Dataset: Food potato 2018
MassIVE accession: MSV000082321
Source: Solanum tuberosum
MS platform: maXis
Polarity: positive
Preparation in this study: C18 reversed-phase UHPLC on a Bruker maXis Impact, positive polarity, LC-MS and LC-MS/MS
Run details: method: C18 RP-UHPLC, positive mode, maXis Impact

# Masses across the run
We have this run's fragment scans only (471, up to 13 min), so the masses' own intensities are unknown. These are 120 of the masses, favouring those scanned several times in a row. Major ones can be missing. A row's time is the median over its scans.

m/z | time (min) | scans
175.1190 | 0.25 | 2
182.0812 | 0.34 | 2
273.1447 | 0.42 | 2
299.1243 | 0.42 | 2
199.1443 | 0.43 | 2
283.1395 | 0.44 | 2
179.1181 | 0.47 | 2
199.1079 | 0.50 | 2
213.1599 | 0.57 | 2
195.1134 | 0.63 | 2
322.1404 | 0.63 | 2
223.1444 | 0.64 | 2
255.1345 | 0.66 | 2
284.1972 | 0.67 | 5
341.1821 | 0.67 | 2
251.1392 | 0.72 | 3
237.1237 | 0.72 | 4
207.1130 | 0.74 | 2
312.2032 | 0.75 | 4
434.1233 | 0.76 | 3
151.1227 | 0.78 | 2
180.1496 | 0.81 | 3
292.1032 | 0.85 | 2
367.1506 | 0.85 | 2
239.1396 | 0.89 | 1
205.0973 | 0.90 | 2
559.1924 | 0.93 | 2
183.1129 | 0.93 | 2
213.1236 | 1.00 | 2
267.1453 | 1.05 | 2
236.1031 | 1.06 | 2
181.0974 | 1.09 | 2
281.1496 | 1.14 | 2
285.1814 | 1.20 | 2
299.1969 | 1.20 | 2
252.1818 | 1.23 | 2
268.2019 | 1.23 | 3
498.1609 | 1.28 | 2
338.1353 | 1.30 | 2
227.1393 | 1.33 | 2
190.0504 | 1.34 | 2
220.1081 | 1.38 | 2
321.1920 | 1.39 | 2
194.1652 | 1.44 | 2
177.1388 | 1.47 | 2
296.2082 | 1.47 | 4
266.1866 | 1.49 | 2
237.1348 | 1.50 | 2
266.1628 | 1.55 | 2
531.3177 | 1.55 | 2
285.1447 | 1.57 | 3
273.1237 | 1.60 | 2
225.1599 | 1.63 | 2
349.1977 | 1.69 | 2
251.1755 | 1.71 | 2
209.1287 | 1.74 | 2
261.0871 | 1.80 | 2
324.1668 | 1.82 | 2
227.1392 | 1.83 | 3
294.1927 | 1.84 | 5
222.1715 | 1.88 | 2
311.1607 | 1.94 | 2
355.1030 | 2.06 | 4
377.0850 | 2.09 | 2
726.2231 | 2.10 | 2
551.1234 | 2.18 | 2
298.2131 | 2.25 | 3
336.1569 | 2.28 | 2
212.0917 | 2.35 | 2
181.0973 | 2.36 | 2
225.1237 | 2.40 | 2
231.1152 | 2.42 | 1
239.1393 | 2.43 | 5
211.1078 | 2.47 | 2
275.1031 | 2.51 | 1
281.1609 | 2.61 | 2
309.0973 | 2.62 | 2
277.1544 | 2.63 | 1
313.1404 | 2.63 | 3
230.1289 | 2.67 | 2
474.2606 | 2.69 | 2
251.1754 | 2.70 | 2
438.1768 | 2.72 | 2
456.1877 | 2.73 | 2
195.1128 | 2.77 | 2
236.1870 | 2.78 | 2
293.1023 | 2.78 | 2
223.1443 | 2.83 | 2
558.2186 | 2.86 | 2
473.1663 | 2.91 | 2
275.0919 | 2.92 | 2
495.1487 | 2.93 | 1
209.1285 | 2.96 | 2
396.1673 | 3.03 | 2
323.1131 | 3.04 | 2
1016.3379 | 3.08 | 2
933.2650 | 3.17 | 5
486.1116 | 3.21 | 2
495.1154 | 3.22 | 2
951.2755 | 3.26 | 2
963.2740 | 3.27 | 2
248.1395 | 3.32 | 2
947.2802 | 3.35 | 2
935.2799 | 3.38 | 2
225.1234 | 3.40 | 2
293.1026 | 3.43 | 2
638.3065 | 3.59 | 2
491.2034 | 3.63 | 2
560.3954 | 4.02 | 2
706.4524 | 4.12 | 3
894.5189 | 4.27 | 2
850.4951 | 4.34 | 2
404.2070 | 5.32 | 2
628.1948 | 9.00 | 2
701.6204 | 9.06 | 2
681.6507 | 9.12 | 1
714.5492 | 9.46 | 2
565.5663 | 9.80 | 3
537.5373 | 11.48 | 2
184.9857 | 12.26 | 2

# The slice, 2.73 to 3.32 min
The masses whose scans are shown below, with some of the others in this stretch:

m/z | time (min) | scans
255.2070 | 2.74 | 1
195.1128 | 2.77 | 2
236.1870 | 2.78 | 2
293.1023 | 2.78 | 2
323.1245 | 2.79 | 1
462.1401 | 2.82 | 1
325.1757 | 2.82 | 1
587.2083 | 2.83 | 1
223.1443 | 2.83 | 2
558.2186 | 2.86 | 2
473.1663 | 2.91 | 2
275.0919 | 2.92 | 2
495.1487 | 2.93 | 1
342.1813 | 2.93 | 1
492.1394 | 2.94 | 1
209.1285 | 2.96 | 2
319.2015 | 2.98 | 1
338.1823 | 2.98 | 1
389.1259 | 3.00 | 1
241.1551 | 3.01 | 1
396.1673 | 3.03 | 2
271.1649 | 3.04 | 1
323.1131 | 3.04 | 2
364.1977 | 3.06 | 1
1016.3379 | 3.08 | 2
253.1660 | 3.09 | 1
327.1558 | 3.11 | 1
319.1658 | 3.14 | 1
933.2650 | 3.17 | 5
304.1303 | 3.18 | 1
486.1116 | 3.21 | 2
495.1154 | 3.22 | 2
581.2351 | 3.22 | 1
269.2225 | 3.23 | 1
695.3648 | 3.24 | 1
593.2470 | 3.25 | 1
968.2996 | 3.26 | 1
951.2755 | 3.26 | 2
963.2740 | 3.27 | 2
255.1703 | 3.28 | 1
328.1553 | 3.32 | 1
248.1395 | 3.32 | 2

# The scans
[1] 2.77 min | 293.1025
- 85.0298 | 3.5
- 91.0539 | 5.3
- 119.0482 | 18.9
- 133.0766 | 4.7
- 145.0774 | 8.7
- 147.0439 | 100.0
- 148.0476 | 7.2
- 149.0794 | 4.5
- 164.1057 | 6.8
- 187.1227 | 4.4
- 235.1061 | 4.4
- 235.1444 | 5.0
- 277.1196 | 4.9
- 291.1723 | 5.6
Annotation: C15H17O6+; most likely C15H16O6 as [M+H]+. No structure assigned. Likely class: Cinnamic acids and derivatives.
Peak assignments: 91.0539: C7H7+; 119.0482: C8H7O+ (loss of C7H10O5); 147.0439: C9H7O2+ (loss of C6H10O4)

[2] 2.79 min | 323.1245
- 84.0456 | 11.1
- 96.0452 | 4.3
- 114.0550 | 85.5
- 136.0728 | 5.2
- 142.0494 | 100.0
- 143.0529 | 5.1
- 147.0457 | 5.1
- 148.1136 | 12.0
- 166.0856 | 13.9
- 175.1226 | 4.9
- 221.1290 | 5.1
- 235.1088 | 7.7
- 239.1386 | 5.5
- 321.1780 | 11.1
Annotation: C15H19N2O6+; most likely C15H18N2O6 as [M+H]+. No structure assigned. Likely class: Carboxylic acids and derivatives.
Peak assignments: 96.0452: C5H6NO+; 114.0550: C5H8NO2+; 142.0494: C6H8NO3+ (loss of C9H11NO3); 166.0856: C9H12NO2+ (loss of C6H7NO4); 175.1226: C11H15N2+ (loss of C4H4O6); 221.1290: C12H17N2O2+ (loss of C3H2O4); 239.1386: C12H19N2O3+ (loss of C3O3)

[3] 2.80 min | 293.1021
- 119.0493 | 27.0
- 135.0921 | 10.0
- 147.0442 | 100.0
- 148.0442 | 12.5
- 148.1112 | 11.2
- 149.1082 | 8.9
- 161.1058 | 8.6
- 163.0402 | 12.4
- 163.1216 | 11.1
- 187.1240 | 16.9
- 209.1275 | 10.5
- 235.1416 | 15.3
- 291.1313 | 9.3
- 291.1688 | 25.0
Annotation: Ion formula C15H17O6+; adduct and structure open.
Peak assignments: 119.0493: C8H7O+ (loss of C7H10O5); 147.0442: C9H7O2+ (loss of C6H10O4)

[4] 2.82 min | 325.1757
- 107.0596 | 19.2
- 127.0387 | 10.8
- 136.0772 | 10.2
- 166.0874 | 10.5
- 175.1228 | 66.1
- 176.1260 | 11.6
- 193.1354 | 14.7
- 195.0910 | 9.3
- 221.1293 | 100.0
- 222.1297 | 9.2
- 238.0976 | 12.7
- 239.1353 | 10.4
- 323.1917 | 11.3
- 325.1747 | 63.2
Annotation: Formula candidates: C16H25N2O5+, score 0.81. Top candidate: [M+H]+ of C16H24N2O5. If C16H25N2O5+: fragment formulas: 221.1293 C12H17N2O2+, 195.0910 C13H11N2+, 175.1228 C11H15N2+, 127.0387 C6H7O3+, 107.0596 C6H7N2+. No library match.

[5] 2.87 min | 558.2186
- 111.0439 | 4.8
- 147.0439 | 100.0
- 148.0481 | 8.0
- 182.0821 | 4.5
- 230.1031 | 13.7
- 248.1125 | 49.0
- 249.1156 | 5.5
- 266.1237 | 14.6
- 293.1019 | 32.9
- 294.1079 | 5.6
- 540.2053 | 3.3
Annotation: C25H36NO13+; most likely C25H35NO13 as [M+H]+. No structure assigned.
Peak assignments: 111.0439: C6H7O2+; 147.0439: C9H7O2+; 182.0821: C9H12NO3+; 230.1031: C10H16NO5+; 248.1125: C10H18NO6+; 266.1237: C10H20NO7+; 293.1019: C15H17O6+

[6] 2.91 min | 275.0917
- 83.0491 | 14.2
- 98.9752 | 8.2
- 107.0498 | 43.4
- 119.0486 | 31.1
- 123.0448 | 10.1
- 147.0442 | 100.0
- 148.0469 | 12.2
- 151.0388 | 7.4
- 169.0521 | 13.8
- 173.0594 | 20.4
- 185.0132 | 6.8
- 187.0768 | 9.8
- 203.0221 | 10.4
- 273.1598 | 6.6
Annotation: Ion formula C15H15O5+; adduct and structure open.
Peak assignments: 83.0491: C5H7O+ (loss of C10H8O4); 107.0498: C7H7O+ (loss of C8H8O4); 119.0486: C8H7O+ (loss of C7H8O4); 123.0448: C7H7O2+ (loss of C8H8O3); 147.0442: C9H7O2+ (loss of C6H8O3); 151.0388: C8H7O3+ (loss of C7H8O2); 173.0594: C11H9O2+ (loss of C4H6O3)

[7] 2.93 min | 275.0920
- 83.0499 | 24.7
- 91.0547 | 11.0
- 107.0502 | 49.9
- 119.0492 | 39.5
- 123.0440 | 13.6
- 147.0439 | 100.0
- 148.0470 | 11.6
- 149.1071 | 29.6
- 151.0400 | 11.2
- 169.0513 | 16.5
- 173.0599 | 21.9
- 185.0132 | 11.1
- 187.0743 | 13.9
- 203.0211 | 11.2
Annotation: Tentative composition C15H15O5+. Another ion of the same compound would help confirm this.
Peak assignments: 83.0499: C5H7O+ (loss of C10H8O4); 91.0547: C7H7+ (loss of C8H8O5); 119.0492: C8H7O+ (loss of C7H8O4); 123.0440: C7H7O2+ (loss of C8H8O3); 147.0439: C9H7O2+ (loss of C6H8O3); 173.0599: C11H9O2+ (loss of C4H6O3)

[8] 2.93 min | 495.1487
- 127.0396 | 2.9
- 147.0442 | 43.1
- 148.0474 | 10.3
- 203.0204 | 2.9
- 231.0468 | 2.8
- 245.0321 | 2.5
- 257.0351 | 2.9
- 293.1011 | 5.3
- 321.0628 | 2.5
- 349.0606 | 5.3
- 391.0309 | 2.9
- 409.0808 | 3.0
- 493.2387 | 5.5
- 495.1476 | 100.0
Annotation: C21H28NaO12+; most likely C21H28O12 as [M+Na]+. No structure assigned. Another ion of the same compound would help confirm this.
Peak assignments: 127.0396: C6H7O3+; 147.0442: C9H7O2+; 231.0468: C7H12NaO7+; 293.1011: C15H17O6+; 495.1476: precursor

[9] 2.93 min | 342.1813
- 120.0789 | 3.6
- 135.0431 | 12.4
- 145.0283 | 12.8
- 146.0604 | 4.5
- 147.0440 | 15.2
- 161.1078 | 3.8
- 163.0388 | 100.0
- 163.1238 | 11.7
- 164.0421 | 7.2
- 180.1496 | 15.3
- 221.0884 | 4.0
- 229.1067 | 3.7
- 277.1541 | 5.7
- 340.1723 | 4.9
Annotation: Tentative composition C19H24N3O3+.
Peak assignments: 145.0283: C9H5O2+ (loss of C10H19N3O); 146.0604: C9H8NO+ (loss of C10H16N2O2); 147.0440: C9H7O2+ (loss of C10H17N3O); 163.0388: C9H7O3+ (loss of C10H17N3); 163.1238: C10H15N2+ (loss of C9H9NO3); 180.1496: C10H18N3+ (loss of C9H6O3); 277.1541: C15H21N2O3+ (loss of C4H3N)

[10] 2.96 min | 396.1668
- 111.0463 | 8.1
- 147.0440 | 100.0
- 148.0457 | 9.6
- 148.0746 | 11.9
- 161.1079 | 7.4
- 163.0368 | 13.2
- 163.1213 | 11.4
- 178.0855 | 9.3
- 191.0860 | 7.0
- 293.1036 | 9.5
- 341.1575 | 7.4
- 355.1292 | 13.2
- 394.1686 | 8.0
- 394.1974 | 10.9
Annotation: Tentative composition C20H22N5O4+.
Peak assignments: 147.0440: C9H7O2+; 148.0746: C7H8N4+•; 161.1079: C10H13N2+; 163.0368: C7H5N3O2+•; 178.0855: C10H12NO2+; 191.0860: C15H11+; 293.1036: C16H13N4O2+ (loss of C4H9NO2)

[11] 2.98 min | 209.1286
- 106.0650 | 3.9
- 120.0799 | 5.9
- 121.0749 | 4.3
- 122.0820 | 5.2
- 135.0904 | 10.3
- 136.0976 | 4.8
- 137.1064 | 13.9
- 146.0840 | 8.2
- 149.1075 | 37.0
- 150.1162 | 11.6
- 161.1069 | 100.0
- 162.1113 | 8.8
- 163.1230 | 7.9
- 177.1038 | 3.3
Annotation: Tentative composition C11H17N2O2+. Possibly formed in the source.
Peak assignments: 120.0799: C8H10N+ (loss of C3H7NO2); 137.1064: C8H13N2+ (loss of C3H4O2); 149.1075: C9H13N2+ (loss of C2H4O2); 161.1069: C10H13N2+ (loss of CH4O2); 163.1230: C10H15N2+ (loss of CH2O2)

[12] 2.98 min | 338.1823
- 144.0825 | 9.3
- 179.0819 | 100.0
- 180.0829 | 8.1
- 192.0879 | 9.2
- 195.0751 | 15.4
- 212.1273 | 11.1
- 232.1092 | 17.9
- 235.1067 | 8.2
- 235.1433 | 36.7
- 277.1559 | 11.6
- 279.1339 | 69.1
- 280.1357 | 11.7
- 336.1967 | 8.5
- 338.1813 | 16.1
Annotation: Formula: undetermined. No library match.

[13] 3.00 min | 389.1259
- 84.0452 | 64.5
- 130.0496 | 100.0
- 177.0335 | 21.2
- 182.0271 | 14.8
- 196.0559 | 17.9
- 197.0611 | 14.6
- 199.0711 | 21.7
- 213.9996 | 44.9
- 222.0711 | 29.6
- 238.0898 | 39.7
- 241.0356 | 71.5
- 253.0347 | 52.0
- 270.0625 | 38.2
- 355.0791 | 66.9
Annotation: Low-mass fragments fit 130.0496 C5H8NO3+. Formula: undetermined. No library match.

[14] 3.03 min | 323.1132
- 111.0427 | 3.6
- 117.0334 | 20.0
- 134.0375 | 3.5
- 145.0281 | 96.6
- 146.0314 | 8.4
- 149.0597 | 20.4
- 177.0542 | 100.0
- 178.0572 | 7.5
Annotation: [M+H-H2O]+ of C16H20O8; a weak lead is COc1cc(C=CC(=O)OC2C(C)OC(O)C(O)C2O)ccc1O or something close to it. Likely class: Cinnamic acids and derivatives.
Possible structures for C16H20O8 [M+H-H2O]+ (probability): COc1cc(C=CC(=O)OC2C(C)OC(O)C(O)C2O)ccc1O (40%); COc1cc(C=CC(=O)OC2C(O)C(C)OC(O)C2O)ccc1O (6%); COc1cc(C=CC(=O)OC2C(O)OC(C)C(O)C2O)ccc1O (6%); other (48%)
Peak assignments: 117.0334: C8H5O+; 145.0281: C9H5O2+ (loss of C7H14O5); 149.0597: C9H9O2+ (loss of C7H10O5); 177.0542: C10H9O3+ (loss of C6H10O4)

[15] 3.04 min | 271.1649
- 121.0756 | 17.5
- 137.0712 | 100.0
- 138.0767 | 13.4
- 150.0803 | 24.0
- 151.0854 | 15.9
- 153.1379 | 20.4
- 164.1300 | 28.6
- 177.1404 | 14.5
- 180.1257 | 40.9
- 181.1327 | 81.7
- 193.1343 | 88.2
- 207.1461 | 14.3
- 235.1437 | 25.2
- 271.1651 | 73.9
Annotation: Neutral losses: 2 H2O to 235.1437. Low-mass fragments fit 153.1379 C9H17N2+, 137.0712 C7H9N2O+, 121.0756 C7H9N2+. Formula: undetermined. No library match.

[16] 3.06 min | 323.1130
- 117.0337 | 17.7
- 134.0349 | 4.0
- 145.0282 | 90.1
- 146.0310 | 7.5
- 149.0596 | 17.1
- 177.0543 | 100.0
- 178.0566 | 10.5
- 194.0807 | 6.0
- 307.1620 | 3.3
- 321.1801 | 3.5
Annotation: [M+H-H2O]+ of C16H20O8; a weak lead is COc1cc(C=CC(=O)OC2C(C)OC(O)C(O)C2O)ccc1O or something close to it. Likely class: Cinnamic acids and derivatives.
Possible structures for C16H20O8 [M+H-H2O]+ (probability): COc1cc(C=CC(=O)OC2C(C)OC(O)C(O)C2O)ccc1O (40%); COc1cc(C=CC(=O)OC2C(O)C(C)OC(O)C2O)ccc1O (6%); COc1cc(C=CC(=O)OC2C(O)OC(C)C(O)C2O)ccc1O (6%); other (48%)
Peak assignments: 117.0337: C8H5O+; 145.0282: C9H5O2+ (loss of C7H14O5); 149.0596: C9H9O2+ (loss of C7H10O5); 177.0543: C10H9O3+ (loss of C6H10O4)

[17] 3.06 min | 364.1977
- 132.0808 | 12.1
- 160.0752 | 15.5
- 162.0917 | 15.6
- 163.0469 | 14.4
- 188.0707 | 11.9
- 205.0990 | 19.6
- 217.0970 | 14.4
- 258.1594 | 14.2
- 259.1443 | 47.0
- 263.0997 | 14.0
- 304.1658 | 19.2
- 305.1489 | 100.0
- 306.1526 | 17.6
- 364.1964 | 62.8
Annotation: C17H26N5O4+; most likely C17H25N5O4 as [M+H]+. No structure assigned.
Peak assignments: 132.0808: C9H10N+; 160.0752: C10H10NO+; 162.0917: C10H12NO+; 188.0707: C11H10NO2+ (loss of C6H16N4O2); 217.0970: C12H13N2O2+ (loss of C5H13N3O2); 258.1594: C15H20N3O+ (loss of C2H6N2O3); 259.1443: C15H19N2O2+ (loss of C2H7N3O2); 304.1658: C16H22N3O3+ (loss of CH4N2O); 305.1489: C16H21N2O4+ (loss of CH5N3); 364.1964: precursor

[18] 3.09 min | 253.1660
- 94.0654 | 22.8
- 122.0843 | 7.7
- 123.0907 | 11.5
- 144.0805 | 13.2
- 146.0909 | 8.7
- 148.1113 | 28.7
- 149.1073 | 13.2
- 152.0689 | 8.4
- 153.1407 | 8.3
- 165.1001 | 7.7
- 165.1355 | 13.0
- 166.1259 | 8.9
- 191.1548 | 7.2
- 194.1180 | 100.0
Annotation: Low-mass fragments fit 149.1073 C9H13N2+, 144.0805 C10H10N+, 94.0654 C6H8N+. Formula candidates: C12H21N4O2+, score 0.11. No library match.

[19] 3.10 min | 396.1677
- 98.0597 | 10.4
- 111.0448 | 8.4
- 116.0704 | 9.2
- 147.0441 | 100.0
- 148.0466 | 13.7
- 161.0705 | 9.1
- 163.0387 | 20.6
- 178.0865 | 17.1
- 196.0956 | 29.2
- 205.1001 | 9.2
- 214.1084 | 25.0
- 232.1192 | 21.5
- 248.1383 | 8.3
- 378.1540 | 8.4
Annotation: Tentative composition C20H22N5O4+.
Peak assignments: 98.0597: C5H8NO+; 111.0448: C6H7O2+; 116.0704: C5H10NO2+; 147.0441: C9H7O2+; 161.0705: C9H9N2O+; 163.0387: C9H7O3+; 178.0865: C10H12NO2+; 196.0956: C8H12N4O2+•; 214.1084: C11H12N5+ (loss of C9H10O4); 232.1192: C11H14N5O+ (loss of C9H8O3); 248.1383: C13H18N3O2+ (loss of C7H4N2O2)

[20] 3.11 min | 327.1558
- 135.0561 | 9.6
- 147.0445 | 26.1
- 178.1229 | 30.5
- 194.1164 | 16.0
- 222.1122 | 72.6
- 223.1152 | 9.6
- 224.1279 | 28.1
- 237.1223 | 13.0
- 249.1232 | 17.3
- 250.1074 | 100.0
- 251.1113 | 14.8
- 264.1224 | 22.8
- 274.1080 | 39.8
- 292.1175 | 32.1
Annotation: Tentative composition C15H23N2O6+.
Peak assignments: 135.0561: C7H7N2O+ (loss of C8H16O5); 147.0445: C9H7O2+ (loss of C6H16N2O4); 178.1229: C11H16NO+ (loss of C4H7NO5); 222.1122: C12H16NO3+ (loss of C3H7NO3); 224.1279: C12H18NO3+ (loss of C3H5NO3); 237.1223: C12H17N2O3+ (loss of C3H6O3); 249.1232: C13H17N2O3+ (loss of C2H6O3); 250.1074: C13H16NO4+ (loss of C2H7NO2); 264.1224: C14H18NO4+ (loss of CH5NO2); 274.1080: C15H16NO4+ (loss of 2 H2O + NH3); 292.1175: C15H18NO5+ (loss of H2O + NH3)

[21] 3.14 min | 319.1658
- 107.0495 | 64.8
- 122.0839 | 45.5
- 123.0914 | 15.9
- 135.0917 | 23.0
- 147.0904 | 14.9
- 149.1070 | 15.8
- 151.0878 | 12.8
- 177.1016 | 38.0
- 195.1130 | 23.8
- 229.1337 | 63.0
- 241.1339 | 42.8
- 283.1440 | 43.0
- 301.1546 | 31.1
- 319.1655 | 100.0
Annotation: C17H23N2O4+; most likely C17H22N2O4 as [M+H]+. No structure assigned.
Peak assignments: 107.0495: C7H7O+; 122.0839: C7H10N2+•; 123.0914: C7H11N2+ (loss of C10H12O4); 135.0917: C8H11N2+ (loss of C9H12O4); 149.1070: C9H13N2+ (loss of C8H10O4); 177.1016: C10H13N2O+ (loss of C7H10O3); 195.1130: C10H15N2O2+ (loss of C7H8O2); 229.1337: C14H17N2O+ (loss of C3H6O3); 241.1339: C15H17N2O+ (loss of C2H6O3); 283.1440: C17H19N2O2+ (loss of 2 H2O); 301.1546: C17H21N2O3+ (loss of H2O); 319.1655: precursor

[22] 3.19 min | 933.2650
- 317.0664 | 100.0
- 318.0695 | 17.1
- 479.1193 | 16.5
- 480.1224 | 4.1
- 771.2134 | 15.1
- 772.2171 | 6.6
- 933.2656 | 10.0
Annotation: C43H49O23, seen as [M]+. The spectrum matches Petunidin-3-coumaroyl rutinoside-5-glucoside, COc1cc(-c2[o+]c3cc(O)cc(OC4OC(CO)C(O)C(O)C4O)c3cc2OC2OC(COC3OC(C)C(OC(=O)C=Cc4ccc(O)cc4)C(O)C3O)C(O)C(O)C2O)cc(O)c1O (MSI level 2). Isomers are not excluded. Class: Phenylpropanoids and polyketides > Flavonoids.
Peak assignments: 317.0664: C16H13O7+; 479.1193: C22H23O12+; 771.2134: C37H39O18+ (loss of C6H10O5); 933.2656: precursor

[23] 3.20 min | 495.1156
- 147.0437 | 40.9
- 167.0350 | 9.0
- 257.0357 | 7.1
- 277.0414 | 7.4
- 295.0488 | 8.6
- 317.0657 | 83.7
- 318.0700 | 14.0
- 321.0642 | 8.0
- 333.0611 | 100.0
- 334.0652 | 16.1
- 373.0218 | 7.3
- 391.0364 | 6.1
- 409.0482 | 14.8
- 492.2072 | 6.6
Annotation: C22H23O13+; most likely C22H22O13 as [M+H]+. No structure assigned. Likely class: Flavonoids.
Peak assignments: 147.0437: C9H7O2+; 317.0657: C16H13O7+ (loss of C6H10O6); 333.0611: C16H13O8+ (loss of C6H10O5)

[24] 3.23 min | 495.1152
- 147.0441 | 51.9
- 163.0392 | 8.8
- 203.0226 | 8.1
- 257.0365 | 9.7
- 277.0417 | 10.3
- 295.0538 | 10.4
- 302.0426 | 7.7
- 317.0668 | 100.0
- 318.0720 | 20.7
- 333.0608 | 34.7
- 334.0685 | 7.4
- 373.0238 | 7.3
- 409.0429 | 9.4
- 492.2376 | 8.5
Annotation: Probably not a sample metabolite as such: calcium adduct ion, CaC13H30N3O12Cl+.

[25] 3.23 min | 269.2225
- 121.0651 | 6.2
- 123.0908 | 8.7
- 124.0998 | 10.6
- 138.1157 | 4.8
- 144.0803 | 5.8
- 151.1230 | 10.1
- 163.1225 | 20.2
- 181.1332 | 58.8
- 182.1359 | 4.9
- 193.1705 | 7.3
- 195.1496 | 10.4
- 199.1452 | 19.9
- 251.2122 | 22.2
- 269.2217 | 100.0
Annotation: Tentative composition C15H29N2O2+.
Peak assignments: 121.0651: C8H9O+; 123.0908: C7H11N2+ (loss of C8H18O2); 144.0803: C10H10N+; 151.1230: C9H15N2+ (loss of C6H14O2); 181.1332: C10H17N2O+ (loss of C5H12O); 193.1705: C12H21N2+ (loss of C3H8O2); 195.1496: C11H19N2O+ (loss of C4H10O); 251.2122: C15H27N2O+ (loss of H2O); 269.2217: precursor

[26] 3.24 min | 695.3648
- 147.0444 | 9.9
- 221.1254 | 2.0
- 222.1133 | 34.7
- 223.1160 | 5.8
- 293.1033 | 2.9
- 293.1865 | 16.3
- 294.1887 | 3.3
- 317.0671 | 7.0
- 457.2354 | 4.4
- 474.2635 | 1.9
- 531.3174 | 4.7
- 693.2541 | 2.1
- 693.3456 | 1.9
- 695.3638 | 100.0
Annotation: C37H51N4O9+; most likely C37H50N4O9 as [M+H]+. No structure assigned. Likely class: Phenols.
Possible structures for C37H50N4O9 [M+H]+ (probability): NCCCN(CCCCN(CCCNC(=O)CCc1ccc(O)c(O)c1)C(=O)CCc1ccc(O)c(O)c1)C(=O)CCc1ccc(O)c(O)c1 (19%); O=C(CCc1ccc(O)c(O)c1)NCCCNCCCCN(CCCNC(=O)CCc1ccc(O)c(O)c1)C(=O)CCc1ccc(O)c(O)c1 (in silico) (19%); other (62%)
Peak assignments: 147.0444: C9H7O2+; 222.1133: C12H16NO3+; 293.1865: C16H25N2O3+; 317.0671: C17H9N4O3+; 474.2635: C30H36NO4+; 531.3174: C28H43N4O6+ (loss of C9H8O3); 695.3638: precursor

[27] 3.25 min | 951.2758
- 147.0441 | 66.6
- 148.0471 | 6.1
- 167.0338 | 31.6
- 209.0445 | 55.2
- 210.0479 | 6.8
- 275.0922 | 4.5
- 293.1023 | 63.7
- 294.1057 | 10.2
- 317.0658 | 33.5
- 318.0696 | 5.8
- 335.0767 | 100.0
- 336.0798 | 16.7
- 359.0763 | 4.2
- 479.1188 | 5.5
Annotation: C43H51O24+; most likely C43H50O24 as [M+H]+. No structure assigned. Likely class: Flavonoids.
Peak assignments: 147.0441: C9H7O2+; 167.0338: C8H7O4+; 209.0445: C10H9O5+; 275.0922: C15H15O5+; 293.1023: C15H17O6+; 317.0658: C16H13O7+; 335.0767: C16H15O8+; 359.0763: C18H15O8+; 479.1188: C22H23O12+

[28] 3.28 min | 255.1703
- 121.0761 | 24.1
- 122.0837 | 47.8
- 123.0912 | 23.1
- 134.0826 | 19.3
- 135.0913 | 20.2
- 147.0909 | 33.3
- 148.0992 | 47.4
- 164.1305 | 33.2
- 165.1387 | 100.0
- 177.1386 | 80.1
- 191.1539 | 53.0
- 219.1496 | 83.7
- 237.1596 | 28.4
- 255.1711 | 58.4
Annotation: C13H23N2O3+; most likely C13H22N2O3 as [M+H]+. No structure assigned.
Peak assignments: 121.0761: C7H9N2+ (loss of C6H14O3); 122.0837: C7H10N2+•; 123.0912: C7H11N2+ (loss of C6H12O3); 135.0913: C8H11N2+ (loss of C5H12O3); 148.0992: C9H12N2+•; 164.1305: C10H16N2+•; 165.1387: C10H17N2+ (loss of C3H6O3); 177.1386: C11H17N2+ (loss of C2H6O3); 191.1539: C12H19N2+ (loss of CH2O2 + H2O); 219.1496: C13H19N2O+ (loss of 2 H2O); 237.1596: C13H21N2O2+ (loss of H2O); 255.1711: precursor

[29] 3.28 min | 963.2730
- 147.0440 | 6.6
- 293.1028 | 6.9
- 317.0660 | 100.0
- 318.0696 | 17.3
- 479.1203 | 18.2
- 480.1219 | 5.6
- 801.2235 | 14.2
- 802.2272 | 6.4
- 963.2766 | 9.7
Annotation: [M]+ of C44H51O24; a weak lead is COc1cc(C=CC(=O)OC2C(C)OC(OCC3OC(Oc4cc5c(OC6OC(CO)C(O)C(O)C6O)cc(O)cc5[o+]c4-c4cc(O)c(O)c(OC)c4)C(O)C(O)C3O)C(O)C2O)ccc1O or something close to it. Likely class: Flavonoids.
Possible structures for C44H51O24 [M]+ (probability): COc1cc(C=CC(=O)OC2C(C)OC(OCC3OC(Oc4cc5c(OC6OC(CO)C(O)C(O)C6O)cc(O)cc5[o+]c4-c4cc(O)c(O)c(OC)c4)C(O)C(O)C3O)C(O)C2O)ccc1O (33%); COc1ccc(C=CC(=O)OC2C(C)OC(OCC3OC(Oc4cc5c(OC6OC(CO)C(O)C(O)C6O)cc(O)cc5[o+]c4-c4cc(O)c(O)c(OC)c4)C(O)C(O)C3O)C(O)C2O)cc1O (4%); COc1cc(C=CC(=O)OC2C(O)C(C)OC(OC3C(CO)OC(Oc4cc5c(OC6OC(CO)C(O)C(O)C6O)cc(O)cc5[o+]c4-c4cc(O)c(O)c(OC)c4)C(O)C3O)C2O)ccc1O (4%); other (59%)
Peak assignments: 147.0440: C9H7O2+; 293.1028: C15H17O6+; 317.0660: C16H13O7+; 479.1203: C22H23O12+; 801.2235: C38H41O19+ (loss of C6H10O5); 963.2766: precursor

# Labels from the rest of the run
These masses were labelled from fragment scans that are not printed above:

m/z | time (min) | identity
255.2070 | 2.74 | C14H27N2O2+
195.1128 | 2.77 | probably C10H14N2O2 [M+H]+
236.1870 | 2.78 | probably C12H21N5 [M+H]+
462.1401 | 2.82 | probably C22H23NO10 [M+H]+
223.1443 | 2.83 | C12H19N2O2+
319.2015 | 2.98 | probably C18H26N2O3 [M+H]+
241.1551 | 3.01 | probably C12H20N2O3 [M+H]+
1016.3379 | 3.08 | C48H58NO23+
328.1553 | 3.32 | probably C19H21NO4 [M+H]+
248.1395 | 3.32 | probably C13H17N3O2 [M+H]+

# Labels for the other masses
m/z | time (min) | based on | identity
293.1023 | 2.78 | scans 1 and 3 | probably C15H16O6 [M+H]+
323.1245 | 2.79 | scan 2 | probably C15H18N2O6 [M+H]+
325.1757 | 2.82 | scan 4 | unlabelled
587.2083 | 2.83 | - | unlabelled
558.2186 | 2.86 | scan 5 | probably C25H35NO13 [M+H]+
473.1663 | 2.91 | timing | probably [M+H]+ of the molecule that gives 495.1487 (C21H28O12)
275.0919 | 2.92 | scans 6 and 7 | C15H15O5+
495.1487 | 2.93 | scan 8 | probably C21H28O12 [M+Na]+
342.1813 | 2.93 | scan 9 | tentatively C19H24N3O3+
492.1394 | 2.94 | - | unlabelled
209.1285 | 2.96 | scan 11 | tentatively C11H17N2O2+
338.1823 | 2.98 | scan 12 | unlabelled
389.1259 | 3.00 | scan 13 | unlabelled
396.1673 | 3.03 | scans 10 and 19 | tentatively C20H22N5O4+
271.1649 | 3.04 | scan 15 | unlabelled
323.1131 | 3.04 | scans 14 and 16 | tentatively COc1cc(C=CC(=O)OC2C(C)OC(O)C(O)C2O)ccc1O or an isomer, C16H20O8 [M+H-H2O]+
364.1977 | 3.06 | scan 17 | probably C17H25N5O4 [M+H]+
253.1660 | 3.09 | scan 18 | unlabelled
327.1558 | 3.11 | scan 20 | tentatively C15H23N2O6+
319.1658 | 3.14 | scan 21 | probably C17H22N2O4 [M+H]+
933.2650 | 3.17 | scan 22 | putatively Petunidin-3-coumaroyl rutinoside-5-glucoside or an isomer, C43H49O23 [M]+
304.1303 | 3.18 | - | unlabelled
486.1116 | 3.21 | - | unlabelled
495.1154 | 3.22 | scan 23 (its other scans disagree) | probably C22H22O13 [M+H]+
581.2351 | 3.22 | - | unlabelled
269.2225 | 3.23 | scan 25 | tentatively C15H29N2O2+
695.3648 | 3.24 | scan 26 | probably C37H50N4O9 [M+H]+
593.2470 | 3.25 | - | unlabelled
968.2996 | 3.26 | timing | probably [M+NH4]+ of the molecule that gives 951.2755 (C43H50O24)
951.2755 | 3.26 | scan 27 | probably C43H50O24 [M+H]+
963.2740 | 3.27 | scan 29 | tentatively COc1cc(C=CC(=O)OC2C(C)OC(OCC3OC(Oc4cc5c(OC6OC(CO)C(O)C(O)C6O)cc(O)cc5[o+]c4-c4cc(O)c(O)c(OC)c4)C(O)C(O)C3O)C(O)C2O)ccc1O or an isomer, C44H51O24 [M]+
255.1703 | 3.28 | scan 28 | probably C13H22N2O3 [M+H]+

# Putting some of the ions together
- At 2.93 min, 2 masses probably come from one molecule, C21H28O12: 495.1487 [M+Na]+ and 473.1663 [M+H]+.
- At 3.26 min, 2 masses probably come from one molecule, C43H50O24: 951.2755 [M+H]+ and 968.2996 [M+NH4]+.